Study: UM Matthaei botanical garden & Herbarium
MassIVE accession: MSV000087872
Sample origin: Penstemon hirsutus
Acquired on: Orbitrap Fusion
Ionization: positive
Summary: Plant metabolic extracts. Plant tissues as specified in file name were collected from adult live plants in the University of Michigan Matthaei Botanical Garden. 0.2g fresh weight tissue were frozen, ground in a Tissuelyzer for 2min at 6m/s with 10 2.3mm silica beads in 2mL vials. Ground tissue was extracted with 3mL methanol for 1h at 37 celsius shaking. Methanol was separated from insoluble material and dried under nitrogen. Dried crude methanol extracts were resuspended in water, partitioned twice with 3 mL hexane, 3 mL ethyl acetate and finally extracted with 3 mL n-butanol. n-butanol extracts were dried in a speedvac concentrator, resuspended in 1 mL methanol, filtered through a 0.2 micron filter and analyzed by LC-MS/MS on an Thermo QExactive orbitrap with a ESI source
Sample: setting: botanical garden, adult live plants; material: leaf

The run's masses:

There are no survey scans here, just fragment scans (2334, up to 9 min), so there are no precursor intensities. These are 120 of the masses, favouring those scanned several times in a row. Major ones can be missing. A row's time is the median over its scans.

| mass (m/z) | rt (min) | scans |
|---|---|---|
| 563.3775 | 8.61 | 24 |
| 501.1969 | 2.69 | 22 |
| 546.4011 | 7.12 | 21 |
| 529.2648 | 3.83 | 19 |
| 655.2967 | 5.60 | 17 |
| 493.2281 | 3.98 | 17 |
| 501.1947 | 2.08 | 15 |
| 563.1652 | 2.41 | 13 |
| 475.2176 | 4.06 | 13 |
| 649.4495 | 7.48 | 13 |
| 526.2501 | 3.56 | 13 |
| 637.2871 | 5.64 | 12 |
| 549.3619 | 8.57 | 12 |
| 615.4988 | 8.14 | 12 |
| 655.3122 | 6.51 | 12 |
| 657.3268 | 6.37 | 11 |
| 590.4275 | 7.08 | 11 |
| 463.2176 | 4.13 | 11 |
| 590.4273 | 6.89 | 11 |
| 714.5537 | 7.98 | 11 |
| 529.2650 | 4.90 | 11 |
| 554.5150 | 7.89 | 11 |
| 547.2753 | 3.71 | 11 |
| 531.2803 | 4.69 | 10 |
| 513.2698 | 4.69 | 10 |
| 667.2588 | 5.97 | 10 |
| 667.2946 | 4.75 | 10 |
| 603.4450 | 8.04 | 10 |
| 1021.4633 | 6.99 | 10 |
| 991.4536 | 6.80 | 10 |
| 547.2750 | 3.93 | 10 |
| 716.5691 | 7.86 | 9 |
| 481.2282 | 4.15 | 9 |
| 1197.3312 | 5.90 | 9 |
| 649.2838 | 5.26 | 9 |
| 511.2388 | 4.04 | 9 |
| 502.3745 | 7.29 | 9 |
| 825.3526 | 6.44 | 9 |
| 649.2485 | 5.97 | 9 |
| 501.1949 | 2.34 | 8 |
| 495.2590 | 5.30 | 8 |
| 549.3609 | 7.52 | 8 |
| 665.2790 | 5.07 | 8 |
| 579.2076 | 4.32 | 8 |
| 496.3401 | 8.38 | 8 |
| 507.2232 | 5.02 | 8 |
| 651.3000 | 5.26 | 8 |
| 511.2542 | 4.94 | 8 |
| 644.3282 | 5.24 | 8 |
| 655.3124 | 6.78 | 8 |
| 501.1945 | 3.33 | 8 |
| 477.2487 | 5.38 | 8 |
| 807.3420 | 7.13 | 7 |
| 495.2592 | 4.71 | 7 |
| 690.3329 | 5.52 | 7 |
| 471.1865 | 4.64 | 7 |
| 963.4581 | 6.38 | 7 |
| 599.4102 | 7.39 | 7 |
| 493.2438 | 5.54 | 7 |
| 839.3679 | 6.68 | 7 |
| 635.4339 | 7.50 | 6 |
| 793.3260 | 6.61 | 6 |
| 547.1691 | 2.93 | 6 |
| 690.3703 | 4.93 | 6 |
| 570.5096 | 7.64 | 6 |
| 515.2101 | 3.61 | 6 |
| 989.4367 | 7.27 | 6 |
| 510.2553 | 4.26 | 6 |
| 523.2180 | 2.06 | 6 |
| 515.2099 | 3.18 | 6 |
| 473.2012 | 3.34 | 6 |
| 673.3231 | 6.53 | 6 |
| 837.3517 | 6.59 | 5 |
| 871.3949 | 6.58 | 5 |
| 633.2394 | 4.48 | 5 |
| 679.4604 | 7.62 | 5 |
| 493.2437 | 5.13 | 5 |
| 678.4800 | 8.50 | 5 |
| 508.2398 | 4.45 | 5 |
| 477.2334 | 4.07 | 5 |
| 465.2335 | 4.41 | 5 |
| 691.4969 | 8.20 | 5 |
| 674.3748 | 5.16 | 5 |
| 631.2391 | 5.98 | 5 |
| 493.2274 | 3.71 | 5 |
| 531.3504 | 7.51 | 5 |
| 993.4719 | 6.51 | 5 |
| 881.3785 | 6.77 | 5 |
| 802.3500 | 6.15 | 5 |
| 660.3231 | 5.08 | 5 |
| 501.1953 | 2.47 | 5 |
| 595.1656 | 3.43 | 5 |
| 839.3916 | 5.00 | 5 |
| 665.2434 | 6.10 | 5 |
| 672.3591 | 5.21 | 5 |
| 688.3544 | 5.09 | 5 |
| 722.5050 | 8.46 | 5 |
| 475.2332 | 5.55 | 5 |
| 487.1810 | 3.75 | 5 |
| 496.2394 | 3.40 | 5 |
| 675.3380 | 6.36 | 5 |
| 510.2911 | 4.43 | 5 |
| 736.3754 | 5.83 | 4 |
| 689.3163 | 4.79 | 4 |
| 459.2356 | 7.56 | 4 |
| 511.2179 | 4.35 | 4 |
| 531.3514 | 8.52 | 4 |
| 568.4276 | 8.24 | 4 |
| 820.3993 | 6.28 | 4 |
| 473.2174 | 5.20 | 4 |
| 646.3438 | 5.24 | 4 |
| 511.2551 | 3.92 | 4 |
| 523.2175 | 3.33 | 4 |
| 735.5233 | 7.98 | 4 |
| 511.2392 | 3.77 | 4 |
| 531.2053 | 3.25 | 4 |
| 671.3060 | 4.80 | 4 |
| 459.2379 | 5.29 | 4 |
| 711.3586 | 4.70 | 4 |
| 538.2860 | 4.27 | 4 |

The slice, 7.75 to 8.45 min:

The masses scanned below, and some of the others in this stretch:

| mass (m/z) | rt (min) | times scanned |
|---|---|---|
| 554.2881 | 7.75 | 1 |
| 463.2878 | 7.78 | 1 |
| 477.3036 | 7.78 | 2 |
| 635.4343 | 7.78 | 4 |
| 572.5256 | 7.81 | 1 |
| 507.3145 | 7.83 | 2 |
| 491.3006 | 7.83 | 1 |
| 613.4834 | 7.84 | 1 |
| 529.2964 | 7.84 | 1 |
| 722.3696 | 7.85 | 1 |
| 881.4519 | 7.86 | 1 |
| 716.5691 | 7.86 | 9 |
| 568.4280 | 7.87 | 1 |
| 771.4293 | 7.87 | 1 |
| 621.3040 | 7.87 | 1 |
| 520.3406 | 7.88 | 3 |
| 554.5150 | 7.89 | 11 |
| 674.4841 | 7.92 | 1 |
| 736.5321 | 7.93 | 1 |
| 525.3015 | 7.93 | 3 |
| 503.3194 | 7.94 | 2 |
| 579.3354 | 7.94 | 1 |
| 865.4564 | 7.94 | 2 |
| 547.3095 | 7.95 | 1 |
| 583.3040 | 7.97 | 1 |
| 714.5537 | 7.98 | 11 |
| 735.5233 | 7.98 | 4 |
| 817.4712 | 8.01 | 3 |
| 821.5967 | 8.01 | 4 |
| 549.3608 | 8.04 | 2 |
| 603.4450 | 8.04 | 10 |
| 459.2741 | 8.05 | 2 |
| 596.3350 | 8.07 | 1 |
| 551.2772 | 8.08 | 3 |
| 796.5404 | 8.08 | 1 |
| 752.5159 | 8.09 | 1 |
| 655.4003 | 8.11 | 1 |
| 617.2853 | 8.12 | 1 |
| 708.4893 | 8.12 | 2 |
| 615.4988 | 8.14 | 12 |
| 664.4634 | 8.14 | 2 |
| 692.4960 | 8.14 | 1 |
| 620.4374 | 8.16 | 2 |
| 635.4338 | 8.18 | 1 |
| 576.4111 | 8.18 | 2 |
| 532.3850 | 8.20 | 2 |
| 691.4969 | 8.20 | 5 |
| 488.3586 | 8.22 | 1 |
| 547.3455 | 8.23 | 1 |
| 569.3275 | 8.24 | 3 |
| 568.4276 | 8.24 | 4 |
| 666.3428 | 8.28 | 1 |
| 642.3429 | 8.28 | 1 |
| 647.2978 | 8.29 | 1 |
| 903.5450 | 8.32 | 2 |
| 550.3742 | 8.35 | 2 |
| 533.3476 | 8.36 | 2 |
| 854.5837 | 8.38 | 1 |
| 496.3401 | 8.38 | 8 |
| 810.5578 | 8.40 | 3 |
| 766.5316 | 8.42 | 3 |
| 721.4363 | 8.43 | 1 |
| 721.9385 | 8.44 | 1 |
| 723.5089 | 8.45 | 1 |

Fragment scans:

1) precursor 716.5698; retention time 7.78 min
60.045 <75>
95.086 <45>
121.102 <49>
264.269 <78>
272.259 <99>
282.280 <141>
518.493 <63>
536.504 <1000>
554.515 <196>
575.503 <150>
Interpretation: Level 3: related to HexCer 34:0;O4, with -H2O (-18.0106 Da). Ion formula C40H78NO9+. The scaffold is a hypothesis.
Peaks:
- m/z 264.269 C18H34N+
- m/z 272.259 C16H34NO2+
- m/z 282.280 C18H36NO+
- m/z 518.493 C34H64NO2+
- m/z 536.504 C34H66NO3+

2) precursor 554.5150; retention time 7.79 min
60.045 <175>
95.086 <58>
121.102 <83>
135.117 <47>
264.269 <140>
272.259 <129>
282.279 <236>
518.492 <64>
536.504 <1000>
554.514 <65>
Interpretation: Ion formula C34H68NO4+; adduct and structure open. Class: Sphingolipids.
Peaks:
- m/z 60.045 C2H6NO+
- m/z 95.086 C7H11+
- m/z 135.117 C10H15+
- m/z 264.269 C18H34N+
- m/z 272.259 C16H34NO2+
- m/z 282.279 C18H36NO+
- m/z 518.492 C34H64NO2+ (loss of 2 H2O)
- m/z 536.504 C34H66NO3+ (loss of H2O)
- m/z 554.514 C34H68NO4+ precursor

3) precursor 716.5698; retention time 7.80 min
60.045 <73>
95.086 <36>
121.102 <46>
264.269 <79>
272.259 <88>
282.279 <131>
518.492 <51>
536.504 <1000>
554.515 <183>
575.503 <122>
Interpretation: Level 3: related to HexCer 34:0;O4, with -H2O (-18.0106 Da). Ion formula C40H78NO9+. The formula is firmer than the structure.
Peaks:
- m/z 264.269 C18H34N+
- m/z 272.259 C16H34NO2+
- m/z 282.279 C18H36NO+
- m/z 518.492 C34H64NO2+
- m/z 536.504 C34H66NO3+

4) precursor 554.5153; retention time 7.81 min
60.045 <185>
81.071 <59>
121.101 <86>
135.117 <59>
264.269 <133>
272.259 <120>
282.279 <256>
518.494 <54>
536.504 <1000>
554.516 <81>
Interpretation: Ion formula C34H68NO4+; adduct and structure open. Class: Sphingolipids.
Peaks:
- m/z 60.045 C2H6NO+
- m/z 81.071 C6H9+
- m/z 135.117 C10H15+
- m/z 264.269 C18H34N+
- m/z 272.259 C16H34NO2+
- m/z 282.279 C18H36NO+
- m/z 518.494 C34H64NO2+ (loss of 2 H2O)
- m/z 536.504 C34H66NO3+ (loss of H2O)
- m/z 554.516 C34H68NO4+ precursor

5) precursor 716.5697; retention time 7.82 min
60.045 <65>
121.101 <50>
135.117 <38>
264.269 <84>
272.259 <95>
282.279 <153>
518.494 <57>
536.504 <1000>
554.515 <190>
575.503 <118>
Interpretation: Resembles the [M+H]+ spectrum of HexCer 34:0;O4 (m/z 734.5777); the precursor differs by -H2O. Ion formula C40H78NO9+. Treat the relationship as a lead only.
Peaks:
- m/z 264.269 C18H34N+
- m/z 272.259 C16H34NO2+
- m/z 282.279 C18H36NO+
- m/z 518.494 C34H64NO2+
- m/z 536.504 C34H66NO3+

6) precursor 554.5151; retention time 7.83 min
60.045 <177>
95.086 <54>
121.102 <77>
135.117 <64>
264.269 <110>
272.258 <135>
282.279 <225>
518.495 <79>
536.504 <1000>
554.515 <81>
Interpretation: Ion formula C34H68NO4+; adduct and structure open. Class: Sphingolipids.
Peaks:
- m/z 60.045 C2H6NO+
- m/z 95.086 C7H11+
- m/z 135.117 C10H15+
- m/z 264.269 C18H34N+
- m/z 272.258 C16H34NO2+
- m/z 282.279 C18H36NO+
- m/z 518.495 C34H64NO2+ (loss of 2 H2O)
- m/z 536.504 C34H66NO3+ (loss of H2O)
- m/z 554.515 C34H68NO4+ precursor

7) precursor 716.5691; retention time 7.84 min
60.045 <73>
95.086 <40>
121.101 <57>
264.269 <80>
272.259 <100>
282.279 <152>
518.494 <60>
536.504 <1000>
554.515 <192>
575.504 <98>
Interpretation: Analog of HexCer 34:0;O4; mass difference -18.0106, -H2O. Ion formula C40H78NO9+. Treat the relationship as a lead only.
Peaks:
- m/z 264.269 C18H34N+
- m/z 272.259 C16H34NO2+
- m/z 282.279 C18H36NO+
- m/z 518.494 C34H64NO2+
- m/z 536.504 C34H66NO3+

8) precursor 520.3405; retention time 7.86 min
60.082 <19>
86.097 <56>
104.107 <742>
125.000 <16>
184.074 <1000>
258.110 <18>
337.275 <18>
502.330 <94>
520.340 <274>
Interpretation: Lipid: LPC 18:2 (C26H50NO7P, [M+H]+).
Peaks:
- m/z 86.097 C5H12N+
- m/z 104.107 C5H14NO+
- m/z 184.074 C5H15NO4P+
- m/z 502.330 C26H49NO6P+ (loss of H2O)
- m/z 520.340 C26H51NO7P+ precursor

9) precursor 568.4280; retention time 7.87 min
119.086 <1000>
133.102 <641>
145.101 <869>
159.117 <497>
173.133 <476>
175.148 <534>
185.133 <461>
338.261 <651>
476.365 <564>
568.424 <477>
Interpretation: By mass alone: 173.133 C13H17+, 159.117 C12H15+, 145.101 C11H13+, 133.102 C10H13+, 119.086 C9H11+. Formula candidates: C36H59NO2P+, score 0.13.

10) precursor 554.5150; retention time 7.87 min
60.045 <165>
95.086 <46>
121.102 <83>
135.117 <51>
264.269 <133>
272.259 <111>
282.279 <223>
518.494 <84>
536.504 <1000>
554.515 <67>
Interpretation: Ion formula C34H68NO4+; adduct and structure open. Class: Sphingolipids.
Peaks:
- m/z 60.045 C2H6NO+
- m/z 95.086 C7H11+
- m/z 135.117 C10H15+
- m/z 264.269 C18H34N+
- m/z 272.259 C16H34NO2+
- m/z 282.279 C18H36NO+
- m/z 518.494 C34H64NO2+ (loss of 2 H2O)
- m/z 536.504 C34H66NO3+ (loss of H2O)
- m/z 554.515 C34H68NO4+ precursor

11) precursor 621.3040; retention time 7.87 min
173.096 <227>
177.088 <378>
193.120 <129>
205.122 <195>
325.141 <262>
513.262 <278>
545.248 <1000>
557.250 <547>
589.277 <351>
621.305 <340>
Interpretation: Neutral losses: CH4O to 589.277. Formula candidates: C27H51NaO12P+, score 0.18.

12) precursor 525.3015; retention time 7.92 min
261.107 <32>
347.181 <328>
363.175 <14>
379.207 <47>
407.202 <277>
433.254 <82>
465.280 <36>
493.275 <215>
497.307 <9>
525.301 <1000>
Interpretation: Neutral losses: CH4O to 493.275, C2H4O2 to 465.280. Formula candidates: C23H45N2O11+, score 0.34; C35H41O4+, score 0.12.

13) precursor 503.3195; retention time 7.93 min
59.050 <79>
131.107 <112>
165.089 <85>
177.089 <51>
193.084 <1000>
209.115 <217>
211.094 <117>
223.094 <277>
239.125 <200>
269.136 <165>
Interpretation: By mass alone: 131.107 C7H15O2+, 59.050 C3H7O+.

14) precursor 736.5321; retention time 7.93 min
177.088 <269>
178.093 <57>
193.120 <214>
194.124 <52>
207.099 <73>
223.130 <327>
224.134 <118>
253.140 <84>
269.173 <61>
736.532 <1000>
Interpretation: A weak lead: HexCer 34:2;O3, C40H75NO9, [M+Na]+. Another ion of the same compound would help confirm this.
Peaks:
- m/z 177.088 C9H14NaO2+
- m/z 193.120 C10H18NaO2+
- m/z 207.099 C10H16NaO3+
- m/z 223.130 C11H20NaO3+
- m/z 253.140 C12H22NaO4+
- m/z 269.173 C13H26NaO4+
- m/z 736.532 C40H75NNaO9+ precursor

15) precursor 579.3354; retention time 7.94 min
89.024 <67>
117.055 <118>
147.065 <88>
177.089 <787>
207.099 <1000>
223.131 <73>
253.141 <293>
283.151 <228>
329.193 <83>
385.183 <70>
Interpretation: By mass alone: 117.055 C5H9O3+, 89.024 C3H5O3+.

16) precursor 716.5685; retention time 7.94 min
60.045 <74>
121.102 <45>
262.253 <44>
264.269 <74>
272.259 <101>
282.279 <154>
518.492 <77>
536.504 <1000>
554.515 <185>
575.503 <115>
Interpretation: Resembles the [M+H]+ spectrum of HexCer 34:0;O4 (m/z 734.5777); the precursor differs by -H2O. Ion formula C40H78NO9+. The formula is firmer than the structure.
Peaks:
- m/z 264.269 C18H34N+
- m/z 272.259 C16H34NO2+
- m/z 282.279 C18H36NO+
- m/z 518.492 C34H64NO2+
- m/z 536.504 C34H66NO3+

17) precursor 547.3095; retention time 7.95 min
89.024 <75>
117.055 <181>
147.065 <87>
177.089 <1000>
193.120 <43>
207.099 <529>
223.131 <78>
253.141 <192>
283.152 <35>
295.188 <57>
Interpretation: By mass alone: 117.055 C5H9O3+, 89.024 C3H5O3+.

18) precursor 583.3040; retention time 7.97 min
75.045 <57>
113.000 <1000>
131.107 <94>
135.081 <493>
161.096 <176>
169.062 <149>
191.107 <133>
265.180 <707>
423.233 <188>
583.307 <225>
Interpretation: Ion C30H48O9P+, likely [M+H]+ of C30H47O9P; structure open. Class: Benzene and substituted derivatives.
Peaks:
- m/z 75.045 C3H7O2+
- m/z 113.000 CH6O4P+
- m/z 131.107 C7H15O2+
- m/z 161.096 C11H13O+
- m/z 169.062 C5H14O4P+
- m/z 191.107 C12H15O2+
- m/z 265.180 C16H25O3+
- m/z 583.307 C30H48O9P+ precursor
Candidates for C30H47O9P [M+H]+, with the chance of each:
- 16% CCCCOCC(O)COc1ccc(C(C)(C)c2ccc(OCC(O)COP(=O)(OC)OCCCC)cc2)cc1 (in silico)
- 84% not listed

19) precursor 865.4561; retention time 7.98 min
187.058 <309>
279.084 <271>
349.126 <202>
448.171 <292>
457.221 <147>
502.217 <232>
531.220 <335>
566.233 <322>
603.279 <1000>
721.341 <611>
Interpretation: Best ion formula, uncertain: C43H70NaO16+.
Peaks:
- m/z 187.058 C6H12NaO5+
- m/z 279.084 C12H16NaO6+
- m/z 349.126 C16H22NaO7+
- m/z 448.171 C21H29NaO9+•
- m/z 502.217 C25H35NaO9+•
- m/z 531.220 C26H36NaO10+
- m/z 566.233 C26H39NaO12+•
- m/z 603.279 C30H44NaO11+
- m/z 721.341 C35H54NaO14+

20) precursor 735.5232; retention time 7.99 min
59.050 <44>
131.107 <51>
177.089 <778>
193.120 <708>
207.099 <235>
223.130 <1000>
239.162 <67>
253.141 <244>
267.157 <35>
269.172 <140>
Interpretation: Best ion formula, uncertain: C37H76NaO12+. Another ion of the same compound would help confirm this.
Peaks:
- m/z 59.050 C3H7O+
- m/z 131.107 C7H15O2+
- m/z 239.162 C12H24NaO3+
- m/z 269.172 C13H26NaO4+

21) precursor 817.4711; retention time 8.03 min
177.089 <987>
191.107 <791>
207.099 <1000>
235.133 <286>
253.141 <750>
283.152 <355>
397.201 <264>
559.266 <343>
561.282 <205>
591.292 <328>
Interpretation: Best ion formula, uncertain: C40H74KO14+. Another ion of the same compound would help confirm this. Some main peaks are unassigned, so the spectrum may be mixed.

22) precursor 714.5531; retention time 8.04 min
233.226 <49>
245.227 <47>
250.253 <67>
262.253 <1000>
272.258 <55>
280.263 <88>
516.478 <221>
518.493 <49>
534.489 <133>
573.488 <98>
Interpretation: A weak lead: HexCer 34:2;O3, C40H75NO9, [M+H]+.
Peaks:
- m/z 233.226 C17H29+
- m/z 245.227 C18H29+
- m/z 250.253 C17H32N+
- m/z 262.253 C18H32N+
- m/z 272.258 C16H34NO2+
- m/z 280.263 C18H34NO+
- m/z 516.478 C34H62NO2+
- m/z 518.493 C34H64NO2+
- m/z 534.489 C34H64NO3+
- m/z 573.488 C37H65O4+

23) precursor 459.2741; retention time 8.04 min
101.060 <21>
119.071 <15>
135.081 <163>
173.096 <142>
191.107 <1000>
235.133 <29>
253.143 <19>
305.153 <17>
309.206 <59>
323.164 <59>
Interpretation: [M+H]+ of C27H38O6, probably CCCCOCCOCC(O)COc1ccc(C(C)(C)c2ccc(OCC3CO3)cc2)cc1. Class: Benzene and substituted derivatives.
Peaks:
- m/z 173.096 C12H13O+
- m/z 191.107 C12H15O2+ (piece *C(C)(C)c1ccc(OCC2CO2)cc1)
- m/z 309.206 C18H29O4+ (piece *C(C)(C)c1ccc(OCC(O)COCCOCCCC)cc1)
Candidates for C27H38O6 [M+H]+, with the chance of each:
- 71% CCCCOCCOCC(O)COc1ccc(C(C)(C)c2ccc(OCC3CO3)cc2)cc1
- 29% not listed

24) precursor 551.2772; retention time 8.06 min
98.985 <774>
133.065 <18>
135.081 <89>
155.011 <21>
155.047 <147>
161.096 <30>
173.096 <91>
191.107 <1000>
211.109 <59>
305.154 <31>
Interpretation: Ion C29H44O8P+, likely [M+H]+ of C29H43O8P; structure open.
Peaks:
- m/z 98.985 H4O4P+
- m/z 155.047 C4H12O4P+
- m/z 173.096 C12H13O+
- m/z 191.107 C12H15O2+
- m/z 211.109 C8H20O4P+
Candidates for C29H43O8P [M+H]+, with the chance of each:
- 20% CCCCOP(=O)(OCCCC)OCC(O)COc1ccc(C(C)(C)c2ccc(OCC3CO3)cc2)cc1 (in silico)
- 80% not listed

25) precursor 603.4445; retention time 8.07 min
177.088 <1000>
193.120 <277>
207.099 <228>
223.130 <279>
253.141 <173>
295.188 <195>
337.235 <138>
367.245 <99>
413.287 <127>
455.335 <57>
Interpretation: Ion C31H64NaO9+, likely [M+Na]+ of C31H64O9; structure open. Another ion of the same compound would help confirm this.
Peaks:
- m/z 413.287 C21H42NaO6+
- m/z 455.335 C24H48NaO6+

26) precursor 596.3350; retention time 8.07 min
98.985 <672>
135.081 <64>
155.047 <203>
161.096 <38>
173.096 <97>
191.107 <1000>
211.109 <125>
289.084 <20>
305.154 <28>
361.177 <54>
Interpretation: Ion C31H51NO8P+, likely [M+NH4]+ of C31H47O8P; structure open.
Peaks:
- m/z 98.985 H4O4P+
- m/z 155.047 C4H12O4P+
- m/z 173.096 C12H13O+
- m/z 191.107 C12H15O2+
- m/z 211.109 C8H20O4P+
- m/z 361.177 C17H30O6P+

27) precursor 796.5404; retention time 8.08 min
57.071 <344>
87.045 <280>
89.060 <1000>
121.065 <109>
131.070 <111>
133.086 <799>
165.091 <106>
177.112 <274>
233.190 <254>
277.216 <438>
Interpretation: Ion C40H78NO14+, likely [M+NH4]+ of C40H74O14; structure open. Class: Benzene and substituted derivatives.
Peaks:
- m/z 57.071 C4H9+
- m/z 87.045 C4H7O2+
- m/z 89.060 C4H9O2+
- m/z 121.065 C8H9O+
- m/z 131.070 C6H11O3+
- m/z 133.086 C6H13O3+
- m/z 177.112 C8H17O4+
- m/z 233.190 C16H25O+
- m/z 277.216 C18H29O2+
Candidates for C40H74O14 [M+NH4]+, with the chance of each:
- 48% Triton X-100.13, CC(C)(C)CC(C)(C)c1ccc(OCCOCCOCCOCCOCCOCCOCCOCCOCCOCCOCCOCCOCCO)cc1
- 15% CCCCCCCCc1ccc(OCCOCCOCCOCCOCCOCCOCCOCCOCCOCCOCCOCCOCCO)cc1
- 37% not listed

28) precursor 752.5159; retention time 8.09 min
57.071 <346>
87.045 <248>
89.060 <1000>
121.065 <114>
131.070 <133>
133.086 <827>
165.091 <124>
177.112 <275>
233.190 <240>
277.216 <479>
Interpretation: [M+NH4]+ of C38H70O13, probably CC(C)(C)CC(C)(C)c1ccc(OCCOCCOCCOCCOCCOCCOCCOCCOCCOCCOCCOCCO)cc1. Class: Benzene and substituted derivatives.
Peaks:
- m/z 57.071 C4H9+ (piece *C(C)(C)C)
- m/z 87.045 C4H7O2+
- m/z 89.060 C4H9O2+ (piece *CCOCCO)
- m/z 121.065 C8H9O+
- m/z 131.070 C6H11O3+
- m/z 133.086 C6H13O3+ (piece *CCOCCOCCO)
- m/z 177.112 C8H17O4+ (piece *CCOCCOCCOCCO)
- m/z 233.190 C16H25O+ (piece *CCOc1ccc(C(C)(C)CC(C)(C)C)cc1)
- m/z 277.216 C18H29O2+ (piece *CCOCCOc1ccc(C(C)(C)CC(C)(C)C)cc1)
Candidates for C38H70O13 [M+NH4]+, with the chance of each:
- 74% CC(C)(C)CC(C)(C)c1ccc(OCCOCCOCCOCCOCCOCCOCCOCCOCCOCCOCCOCCO)cc1
- 4% CCCCCCCCc1ccc(OCCOCCOCCOCCOCCOCCOCCOCCOCCOCCOCCOCCO)cc1
- 22% not listed

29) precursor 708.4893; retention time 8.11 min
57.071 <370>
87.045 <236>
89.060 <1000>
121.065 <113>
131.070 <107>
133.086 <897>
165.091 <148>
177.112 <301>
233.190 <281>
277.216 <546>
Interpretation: Tentatively Octoxynol-11, CC(C)(C)CC(C)(C)c1ccc(OCCOCCOCCOCCOCCOCCOCCOCCOCCOCCOCCO)cc1 (C36H66O12, [M+NH4]+).
Peaks:
- m/z 57.071 C4H9+
- m/z 87.045 C4H7O2+
- m/z 89.060 C4H9O2+
- m/z 121.065 C8H9O+
- m/z 131.070 C6H11O3+
- m/z 133.086 C6H13O3+
- m/z 177.112 C8H17O4+
- m/z 233.190 C16H25O+
- m/z 277.216 C18H29O2+
Candidates for C36H66O12 [M+NH4]+, with the chance of each:
- 57% Octoxynol-11, CC(C)(C)CC(C)(C)c1ccc(OCCOCCOCCOCCOCCOCCOCCOCCOCCOCCOCCO)cc1
- 8% CCCCCCCCc1ccc(OCCOCCOCCOCCOCCOCCOCCOCCOCCOCCOCCO)cc1
- 35% not listed

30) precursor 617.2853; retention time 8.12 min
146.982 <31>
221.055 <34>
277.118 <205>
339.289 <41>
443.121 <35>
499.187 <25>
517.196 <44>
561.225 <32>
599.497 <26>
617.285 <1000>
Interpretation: Neutral losses: C4H8 to 561.225.

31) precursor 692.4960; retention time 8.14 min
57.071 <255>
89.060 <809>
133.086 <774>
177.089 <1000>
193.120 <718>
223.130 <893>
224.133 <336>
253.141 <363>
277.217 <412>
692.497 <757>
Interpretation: Ion C36H70NO11+, likely [M+NH4]+ of C36H66O11; structure open.

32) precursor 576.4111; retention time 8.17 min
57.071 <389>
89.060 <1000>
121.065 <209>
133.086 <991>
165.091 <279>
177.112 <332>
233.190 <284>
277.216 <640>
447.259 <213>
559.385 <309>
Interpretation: Tentatively Anapoe-X-114, CC(C)(C)CC(C)(C)c1ccc(OCCOCCOCCOCCOCCOCCOCCOCCO)cc1 (C30H54O9, [M+NH4]+).
Peaks:
- m/z 57.071 C4H9+
- m/z 89.060 C4H9O2+
- m/z 121.065 C8H9O+
- m/z 133.086 C6H13O3+
- m/z 177.112 C8H17O4+
- m/z 233.190 C16H25O+
- m/z 277.216 C18H29O2+
- m/z 447.259 C22H39O9+
- m/z 559.385 C30H55O9+ (loss of NH3)
Candidates for C30H54O9 [M+NH4]+, with the chance of each:
- 54% Anapoe-X-114, CC(C)(C)CC(C)(C)c1ccc(OCCOCCOCCOCCOCCOCCOCCOCCO)cc1
- 11% CCCCCCCCc1ccc(OCCOCCOCCOCCOCCOCCOCCOCCO)cc1
- 35% not listed

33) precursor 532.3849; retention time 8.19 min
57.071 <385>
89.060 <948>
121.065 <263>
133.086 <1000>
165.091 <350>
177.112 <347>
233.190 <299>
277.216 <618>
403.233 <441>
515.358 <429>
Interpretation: [M+NH4]+ of C28H50O8, probably CC(C)(C)CC(C)(C)c1ccc(OCCOCCOCCOCCOCCOCCOCCO)cc1. Class: Benzene and substituted derivatives.
Peaks:
- m/z 57.071 C4H9+ (piece *C(C)(C)C)
- m/z 121.065 C8H9O+
- m/z 233.190 C16H25O+ (piece *CCOc1ccc(C(C)(C)CC(C)(C)C)cc1)
- m/z 277.216 C18H29O2+ (piece *CCOCCOc1ccc(C(C)(C)CC(C)(C)C)cc1)
- m/z 403.233 C20H35O8+ (piece *c1ccc(OCCOCCOCCOCCOCCOCCOCCO)cc1)
- m/z 515.358 C28H51O8+ (loss of NH3)
Candidates for C28H50O8 [M+NH4]+, with the chance of each:
- 79% CC(C)(C)CC(C)(C)c1ccc(OCCOCCOCCOCCOCCOCCOCCO)cc1
- 21% not listed

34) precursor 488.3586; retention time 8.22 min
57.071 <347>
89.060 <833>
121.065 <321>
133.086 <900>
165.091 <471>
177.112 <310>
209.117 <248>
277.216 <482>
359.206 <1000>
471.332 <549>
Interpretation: [M+NH4]+ of C26H46O7, probably CC(C)(C)CC(C)(C)c1ccc(OCCOCCOCCOCCOCCOCCO)cc1. Class: Benzene and substituted derivatives.
Peaks:
- m/z 57.071 C4H9+ (piece *C(C)(C)C)
- m/z 121.065 C8H9O+
- m/z 209.117 C12H17O3+
- m/z 359.206 C18H31O7+ (piece *c1ccc(OCCOCCOCCOCCOCCOCCO)cc1)
- m/z 471.332 C26H47O7+ (loss of NH3)
Candidates for C26H46O7 [M+NH4]+, with the chance of each:
- 78% CC(C)(C)CC(C)(C)c1ccc(OCCOCCOCCOCCOCCOCCO)cc1
- 22% not listed

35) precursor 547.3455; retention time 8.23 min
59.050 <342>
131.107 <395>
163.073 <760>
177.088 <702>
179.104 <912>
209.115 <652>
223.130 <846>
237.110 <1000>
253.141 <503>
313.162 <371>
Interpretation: By mass alone: 131.107 C7H15O2+, 59.050 C3H7O+.

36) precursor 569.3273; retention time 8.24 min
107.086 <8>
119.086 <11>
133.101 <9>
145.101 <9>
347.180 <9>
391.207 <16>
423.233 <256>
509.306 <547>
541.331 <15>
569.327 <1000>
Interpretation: Neutral losses: C2H4O2 to 509.306. Formula candidates: C37H45O5+, score 0.50; C25H49N2O12+, score 0.23.

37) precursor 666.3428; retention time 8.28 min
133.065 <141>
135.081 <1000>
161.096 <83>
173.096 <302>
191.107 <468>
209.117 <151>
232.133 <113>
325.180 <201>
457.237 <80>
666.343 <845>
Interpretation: Best ion formula, uncertain: C41H48NO7+.
Peaks:
- m/z 133.065 C9H9O+
- m/z 161.096 C11H13O+
- m/z 173.096 C12H13O+
- m/z 191.107 C12H15O2+
- m/z 209.117 C12H17O3+
- m/z 232.133 C14H18NO2+
- m/z 325.180 C21H25O3+
- m/z 457.237 C30H33O4+
- m/z 666.343 C41H48NO7+ precursor

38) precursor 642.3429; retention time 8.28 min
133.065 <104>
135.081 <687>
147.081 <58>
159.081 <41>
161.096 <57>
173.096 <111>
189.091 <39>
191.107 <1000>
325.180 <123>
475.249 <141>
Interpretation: [M+NH4]+ of C39H44O7, probably CC(C)(c1ccc(OCC(O)COc2ccc(C(C)(C)c3ccc(OCC4CO4)cc3)cc2)cc1)c1ccc(OCC2CO2)cc1. Class: Benzene and substituted derivatives.
Peaks:
- m/z 133.065 C9H9O+
- m/z 159.081 C11H11O+
- m/z 161.096 C11H13O+
- m/z 173.096 C12H13O+
- m/z 191.107 C12H15O2+ (piece *C(C)(C)c1ccc(OCC2CO2)cc1)
- m/z 325.180 C21H25O3+
- m/z 475.249 C30H35O5+
Candidates for C39H44O7 [M+NH4]+, with the chance of each:
- 70% CC(C)(c1ccc(OCC(O)COc2ccc(C(C)(C)c3ccc(OCC4CO4)cc3)cc2)cc1)c1ccc(OCC2CO2)cc1
- 30% not listed

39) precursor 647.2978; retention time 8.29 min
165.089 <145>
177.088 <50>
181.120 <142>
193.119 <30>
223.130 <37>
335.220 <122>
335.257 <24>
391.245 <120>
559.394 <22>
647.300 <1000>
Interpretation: Elutes with scan 38, and together they fit one molecule, C39H44O7, as [M+NH4]+ there and [M+Na]+ here. Tentatively CC(C)(c1ccc(OCC(O)COc2ccc(C(C)(C)c3ccc(OCC4CO4)cc3)cc2)cc1)c1ccc(OCC2CO2)cc1 (C39H44O7, [M+Na]+). Class: Benzene and substituted derivatives. Another ion of the same compound would help confirm this.
Peaks:
- m/z 177.088 C9H14NaO2+
- m/z 181.120 C9H18NaO2+
- m/z 223.130 C11H20NaO3+
- m/z 335.220 C18H32NaO4+
- m/z 647.300 C39H44NaO7+ precursor

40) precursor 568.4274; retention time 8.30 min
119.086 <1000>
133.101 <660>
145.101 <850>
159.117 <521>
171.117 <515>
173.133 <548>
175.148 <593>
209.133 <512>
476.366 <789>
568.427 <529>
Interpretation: By mass alone: 173.133 C13H17+, 171.117 C13H15+, 159.117 C12H15+, 145.101 C11H13+, 133.101 C10H13+, 119.086 C9H11+. Formula candidates: C36H59NO2P+, score 0.14.

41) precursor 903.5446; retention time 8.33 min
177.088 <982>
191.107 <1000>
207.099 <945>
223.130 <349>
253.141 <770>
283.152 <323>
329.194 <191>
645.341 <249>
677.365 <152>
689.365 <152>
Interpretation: Unknown.

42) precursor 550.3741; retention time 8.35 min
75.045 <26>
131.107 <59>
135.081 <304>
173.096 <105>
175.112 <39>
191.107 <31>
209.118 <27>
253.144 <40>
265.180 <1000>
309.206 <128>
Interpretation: Tentatively CCCCOCCOCC(O)COc1ccc(C(C)(C)c2ccc(OCC(O)COCCCC)cc2)cc1 (C31H48O7, [M+NH4]+). Class: Benzene and substituted derivatives.
Peaks:
- m/z 131.107 C7H15O2+
- m/z 173.096 C12H13O+
- m/z 253.144 C14H21O4+
- m/z 265.180 C16H25O3+
- m/z 309.206 C18H29O4+
Candidates for C31H48O7 [M+NH4]+, with the chance of each:
- 65% CCCCOCCOCC(O)COc1ccc(C(C)(C)c2ccc(OCC(O)COCCCC)cc2)cc1
- 3% CC(C)COCCOCC(O)COc1ccc(C(C)(C)c2ccc(OCC(O)COCC(C)C)cc2)cc1 (in silico)
- 32% not listed

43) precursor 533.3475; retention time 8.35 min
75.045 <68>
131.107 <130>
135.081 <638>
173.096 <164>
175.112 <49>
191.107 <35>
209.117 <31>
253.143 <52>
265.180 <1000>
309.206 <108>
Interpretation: Appears at about the same time as scan 42, and the two masses fit one molecule, C31H48O7, as [M+NH4]+ there and [M+H]+ here. [M+H]+ of C31H48O7, probably CCCCOCCOCC(O)COc1ccc(C(C)(C)c2ccc(OCC(O)COCCCC)cc2)cc1. Class: Benzene and substituted derivatives.
Peaks:
- m/z 75.045 C3H7O2+
- m/z 131.107 C7H15O2+
- m/z 173.096 C12H13O+
- m/z 175.112 C12H15O+
- m/z 253.143 C14H21O4+
- m/z 265.180 C16H25O3+ (piece *C(C)(C)c1ccc(OCC(O)COCCCC)cc1)
- m/z 309.206 C18H29O4+ (piece *C(C)(C)c1ccc(OCC(O)COCCOCCCC)cc1)
Candidates for C31H48O7 [M+H]+, with the chance of each:
- 74% CCCCOCCOCC(O)COc1ccc(C(C)(C)c2ccc(OCC(O)COCCCC)cc2)cc1
- 26% not listed

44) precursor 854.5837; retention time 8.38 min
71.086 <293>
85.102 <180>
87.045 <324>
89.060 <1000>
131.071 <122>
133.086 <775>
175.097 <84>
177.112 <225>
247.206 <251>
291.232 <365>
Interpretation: [M+NH4]+ of C43H80O15; a weak lead is CCCCCCCCCc1ccc(OCCOCCOCCOCCOCCOCCOCCOCCOCCOCCOCCOCCOCCOCCO)cc1 or something close to it. Class: Phenol ethers.
Peaks:
- m/z 71.086 C5H11+
- m/z 85.102 C6H13+
- m/z 87.045 C4H7O2+
- m/z 89.060 C4H9O2+
- m/z 131.071 C6H11O3+
- m/z 133.086 C6H13O3+
- m/z 175.097 C8H15O4+
- m/z 177.112 C8H17O4+
- m/z 247.206 C17H27O+
- m/z 291.232 C19H31O2+
Candidates for C43H80O15 [M+NH4]+, with the chance of each:
- 33% CCCCCCCCCc1ccc(OCCOCCOCCOCCOCCOCCOCCOCCOCCOCCOCCOCCOCCOCCO)cc1
- 6% CCC(C)CCC(CC)c1ccc(OCCOCCOCCOCCOCCOCCOCCOCCOCCOCCOCCOCCOCCOCCO)cc1
- 4% CCCCCCC(C)(C)c1ccc(OCCOCCOCCOCCOCCOCCOCCOCCOCCOCCOCCOCCOCCOCCO)cc1
- 57% not listed

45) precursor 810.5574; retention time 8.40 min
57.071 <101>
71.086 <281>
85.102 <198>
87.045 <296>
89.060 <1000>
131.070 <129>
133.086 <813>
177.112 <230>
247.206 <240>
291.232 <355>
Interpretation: [M+NH4]+ of C41H76O14; a weak lead is CCCCCCCCCc1ccc(OCCOCCOCCOCCOCCOCCOCCOCCOCCOCCOCCOCCOCCO)cc1 or something close to it.
Peaks:
- m/z 57.071 C4H9+
- m/z 71.086 C5H11+
- m/z 85.102 C6H13+
- m/z 87.045 C4H7O2+
- m/z 89.060 C4H9O2+
- m/z 131.070 C6H11O3+
- m/z 133.086 C6H13O3+
- m/z 177.112 C8H17O4+
- m/z 247.206 C17H27O+
- m/z 291.232 C19H31O2+
Candidates for C41H76O14 [M+NH4]+, with the chance of each:
- 23% CCCCCCCCCc1ccc(OCCOCCOCCOCCOCCOCCOCCOCCOCCOCCOCCOCCOCCO)cc1
- 5% CCCCCCC(C)(C)c1ccc(OCCOCCOCCOCCOCCOCCOCCOCCOCCOCCOCCOCCOCCO)cc1
- 5% CCC(C)CCC(CC)c1ccc(OCCOCCOCCOCCOCCOCCOCCOCCOCCOCCOCCOCCOCCO)cc1
- 3% CCCCCC(C)(CC)c1ccc(OCCOCCOCCOCCOCCOCCOCCOCCOCCOCCOCCOCCOCCO)cc1
- 64% not listed

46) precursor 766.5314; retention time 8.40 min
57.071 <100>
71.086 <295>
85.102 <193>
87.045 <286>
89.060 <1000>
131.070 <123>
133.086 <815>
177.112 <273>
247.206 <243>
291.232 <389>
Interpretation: [M+NH4]+ of C39H72O13; a weak lead is CCCCCCCCCc1ccc(OCCOCCOCCOCCOCCOCCOCCOCCOCCOCCOCCOCCO)cc1 or something close to it.
Peaks:
- m/z 57.071 C4H9+
- m/z 71.086 C5H11+
- m/z 85.102 C6H13+
- m/z 87.045 C4H7O2+
- m/z 89.060 C4H9O2+
- m/z 131.070 C6H11O3+
- m/z 133.086 C6H13O3+
- m/z 177.112 C8H17O4+
- m/z 247.206 C17H27O+
- m/z 291.232 C19H31O2+
Candidates for C39H72O13 [M+NH4]+, with the chance of each:
- 33% CCCCCCCCCc1ccc(OCCOCCOCCOCCOCCOCCOCCOCCOCCOCCOCCOCCO)cc1
- 4% CCCCCCC(C)(C)c1ccc(OCCOCCOCCOCCOCCOCCOCCOCCOCCOCCOCCOCCO)cc1
- 63% not listed

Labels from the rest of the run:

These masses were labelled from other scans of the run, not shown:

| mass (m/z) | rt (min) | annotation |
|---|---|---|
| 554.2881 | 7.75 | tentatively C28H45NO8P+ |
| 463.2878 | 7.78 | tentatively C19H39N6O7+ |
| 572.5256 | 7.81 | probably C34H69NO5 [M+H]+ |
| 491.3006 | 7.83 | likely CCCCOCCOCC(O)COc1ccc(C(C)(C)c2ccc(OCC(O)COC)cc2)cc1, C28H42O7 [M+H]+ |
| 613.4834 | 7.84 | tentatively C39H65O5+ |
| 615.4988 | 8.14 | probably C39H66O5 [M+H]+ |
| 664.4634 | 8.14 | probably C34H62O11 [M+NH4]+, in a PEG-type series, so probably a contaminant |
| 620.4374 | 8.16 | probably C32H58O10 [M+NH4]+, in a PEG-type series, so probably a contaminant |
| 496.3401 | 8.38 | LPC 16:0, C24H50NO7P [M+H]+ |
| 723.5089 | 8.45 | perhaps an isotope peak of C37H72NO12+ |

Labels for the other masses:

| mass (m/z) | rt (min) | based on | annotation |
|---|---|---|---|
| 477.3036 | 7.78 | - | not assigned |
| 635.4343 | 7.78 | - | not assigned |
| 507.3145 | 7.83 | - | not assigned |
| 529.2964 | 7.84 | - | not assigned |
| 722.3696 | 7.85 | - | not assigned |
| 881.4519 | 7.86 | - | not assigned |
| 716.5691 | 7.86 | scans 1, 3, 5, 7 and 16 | C40H78NO9+ |
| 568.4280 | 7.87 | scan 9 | not assigned |
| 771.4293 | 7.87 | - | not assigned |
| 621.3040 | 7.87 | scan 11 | not assigned |
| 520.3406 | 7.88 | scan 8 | LPC 18:2, C26H50NO7P [M+H]+ |
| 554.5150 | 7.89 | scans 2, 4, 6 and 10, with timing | probably [M+H-H2O]+ of the molecule that gives 572.5256 (C34H69NO5) |
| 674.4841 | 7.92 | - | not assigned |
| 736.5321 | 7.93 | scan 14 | tentatively HexCer 34:2;O3, C40H75NO9 [M+Na]+ |
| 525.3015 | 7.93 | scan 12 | not assigned |
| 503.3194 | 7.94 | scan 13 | not assigned |
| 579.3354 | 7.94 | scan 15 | not assigned |
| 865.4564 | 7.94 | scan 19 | tentatively C43H70NaO16+ |
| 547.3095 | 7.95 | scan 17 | not assigned |
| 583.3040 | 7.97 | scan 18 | probably C30H47O9P [M+H]+ |
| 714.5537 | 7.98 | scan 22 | tentatively HexCer 34:2;O3, C40H75NO9 [M+H]+ |
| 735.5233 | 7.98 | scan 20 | tentatively C37H76NaO12+ |
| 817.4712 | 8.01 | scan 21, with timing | probably [M+K]+ of the molecule that gives 796.5404 (C40H74O14), in a PEG-type series, so probably a contaminant |
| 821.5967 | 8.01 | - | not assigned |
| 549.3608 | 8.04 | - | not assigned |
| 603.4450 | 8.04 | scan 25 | probably C31H64O9 [M+Na]+ |
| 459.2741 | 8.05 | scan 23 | likely CCCCOCCOCC(O)COc1ccc(C(C)(C)c2ccc(OCC3CO3)cc2)cc1, C27H38O6 [M+H]+, usually a lab contaminant |
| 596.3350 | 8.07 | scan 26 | probably C31H47O8P [M+NH4]+ |
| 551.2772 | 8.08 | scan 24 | probably C29H43O8P [M+H]+ |
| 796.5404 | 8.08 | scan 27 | probably C40H74O14 [M+NH4]+, in a PEG-type series, so probably a contaminant |
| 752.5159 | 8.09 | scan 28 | likely CC(C)(C)CC(C)(C)c1ccc(OCCOCCOCCOCCOCCOCCOCCOCCOCCOCCOCCOCCO)cc1, C38H70O13 [M+NH4]+, usually a lab contaminant |
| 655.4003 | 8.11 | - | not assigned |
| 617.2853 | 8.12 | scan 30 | not assigned |
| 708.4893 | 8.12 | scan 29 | tentatively Octoxynol-11, C36H66O12 [M+NH4]+, usually a lab contaminant |
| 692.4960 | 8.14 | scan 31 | probably C36H66O11 [M+NH4]+ |
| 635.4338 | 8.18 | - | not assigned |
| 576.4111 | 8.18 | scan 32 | tentatively Anapoe-X-114, C30H54O9 [M+NH4]+, usually a lab contaminant |
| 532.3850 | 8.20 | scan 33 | likely CC(C)(C)CC(C)(C)c1ccc(OCCOCCOCCOCCOCCOCCOCCO)cc1, C28H50O8 [M+NH4]+, usually a lab contaminant |
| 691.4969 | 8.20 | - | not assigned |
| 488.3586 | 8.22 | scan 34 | likely CC(C)(C)CC(C)(C)c1ccc(OCCOCCOCCOCCOCCOCCO)cc1, C26H46O7 [M+NH4]+, usually a lab contaminant |
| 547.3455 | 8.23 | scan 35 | not assigned |
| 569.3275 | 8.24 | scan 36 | not assigned |
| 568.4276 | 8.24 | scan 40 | not assigned |
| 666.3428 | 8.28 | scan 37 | tentatively C41H48NO7+ |
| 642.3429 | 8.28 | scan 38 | likely CC(C)(c1ccc(OCC(O)COc2ccc(C(C)(C)c3ccc(OCC4CO4)cc3)cc2)cc1)c1ccc(OCC2CO2)cc1, C39H44O7 [M+NH4]+, usually a lab contaminant |
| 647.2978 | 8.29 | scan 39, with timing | probably [M+Na]+ of the molecule that gives 642.3429 (C39H44O7), usually a lab contaminant |
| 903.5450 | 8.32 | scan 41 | not assigned |
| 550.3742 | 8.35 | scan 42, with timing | probably [M+NH4]+ of the molecule that gives 533.3476 (C31H48O7), usually a lab contaminant |
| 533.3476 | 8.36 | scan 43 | likely CCCCOCCOCC(O)COc1ccc(C(C)(C)c2ccc(OCC(O)COCCCC)cc2)cc1, C31H48O7 [M+H]+, usually a lab contaminant |
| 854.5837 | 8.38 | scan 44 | tentatively CCCCCCCCCc1ccc(OCCOCCOCCOCCOCCOCCOCCOCCOCCOCCOCCOCCOCCOCCO)cc1 or an isomer, C43H80O15 [M+NH4]+, usually a lab contaminant |
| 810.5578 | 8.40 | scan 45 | tentatively CCCCCCCCCc1ccc(OCCOCCOCCOCCOCCOCCOCCOCCOCCOCCOCCOCCOCCO)cc1 or an isomer, C41H76O14 [M+NH4]+, usually a lab contaminant |
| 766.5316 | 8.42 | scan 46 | tentatively CCCCCCCCCc1ccc(OCCOCCOCCOCCOCCOCCOCCOCCOCCOCCOCCOCCO)cc1 or an isomer, C39H72O13 [M+NH4]+, usually a lab contaminant |
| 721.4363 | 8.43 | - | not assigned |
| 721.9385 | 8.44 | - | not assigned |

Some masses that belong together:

- At 7.81 min, 2 masses probably come from one molecule, C34H69NO5: 572.5256 [M+H]+ and 554.5150 [M+H-H2O]+.
- At 8.08 min, 2 masses probably come from one molecule, C40H74O14, in a PEG-type series, so probably a contaminant: 796.5404 [M+NH4]+ and 817.4712 [M+K]+.
- At 8.28 min, 2 masses probably come from one molecule, likely CC(C)(c1ccc(OCC(O)COc2ccc(C(C)(C)c3ccc(OCC4CO4)cc3)cc2)cc1)c1ccc(OCC2CO2)cc1 (C39H44O7), usually a lab contaminant: 642.3429 [M+NH4]+ and 647.2978 [M+Na]+.
- At 8.36 min, 2 masses probably come from one molecule, likely CCCCOCCOCC(O)COc1ccc(C(C)(C)c2ccc(OCC(O)COCCCC)cc2)cc1 (C31H48O7), usually a lab contaminant: 533.3476 [M+H]+ and 550.3742 [M+NH4]+.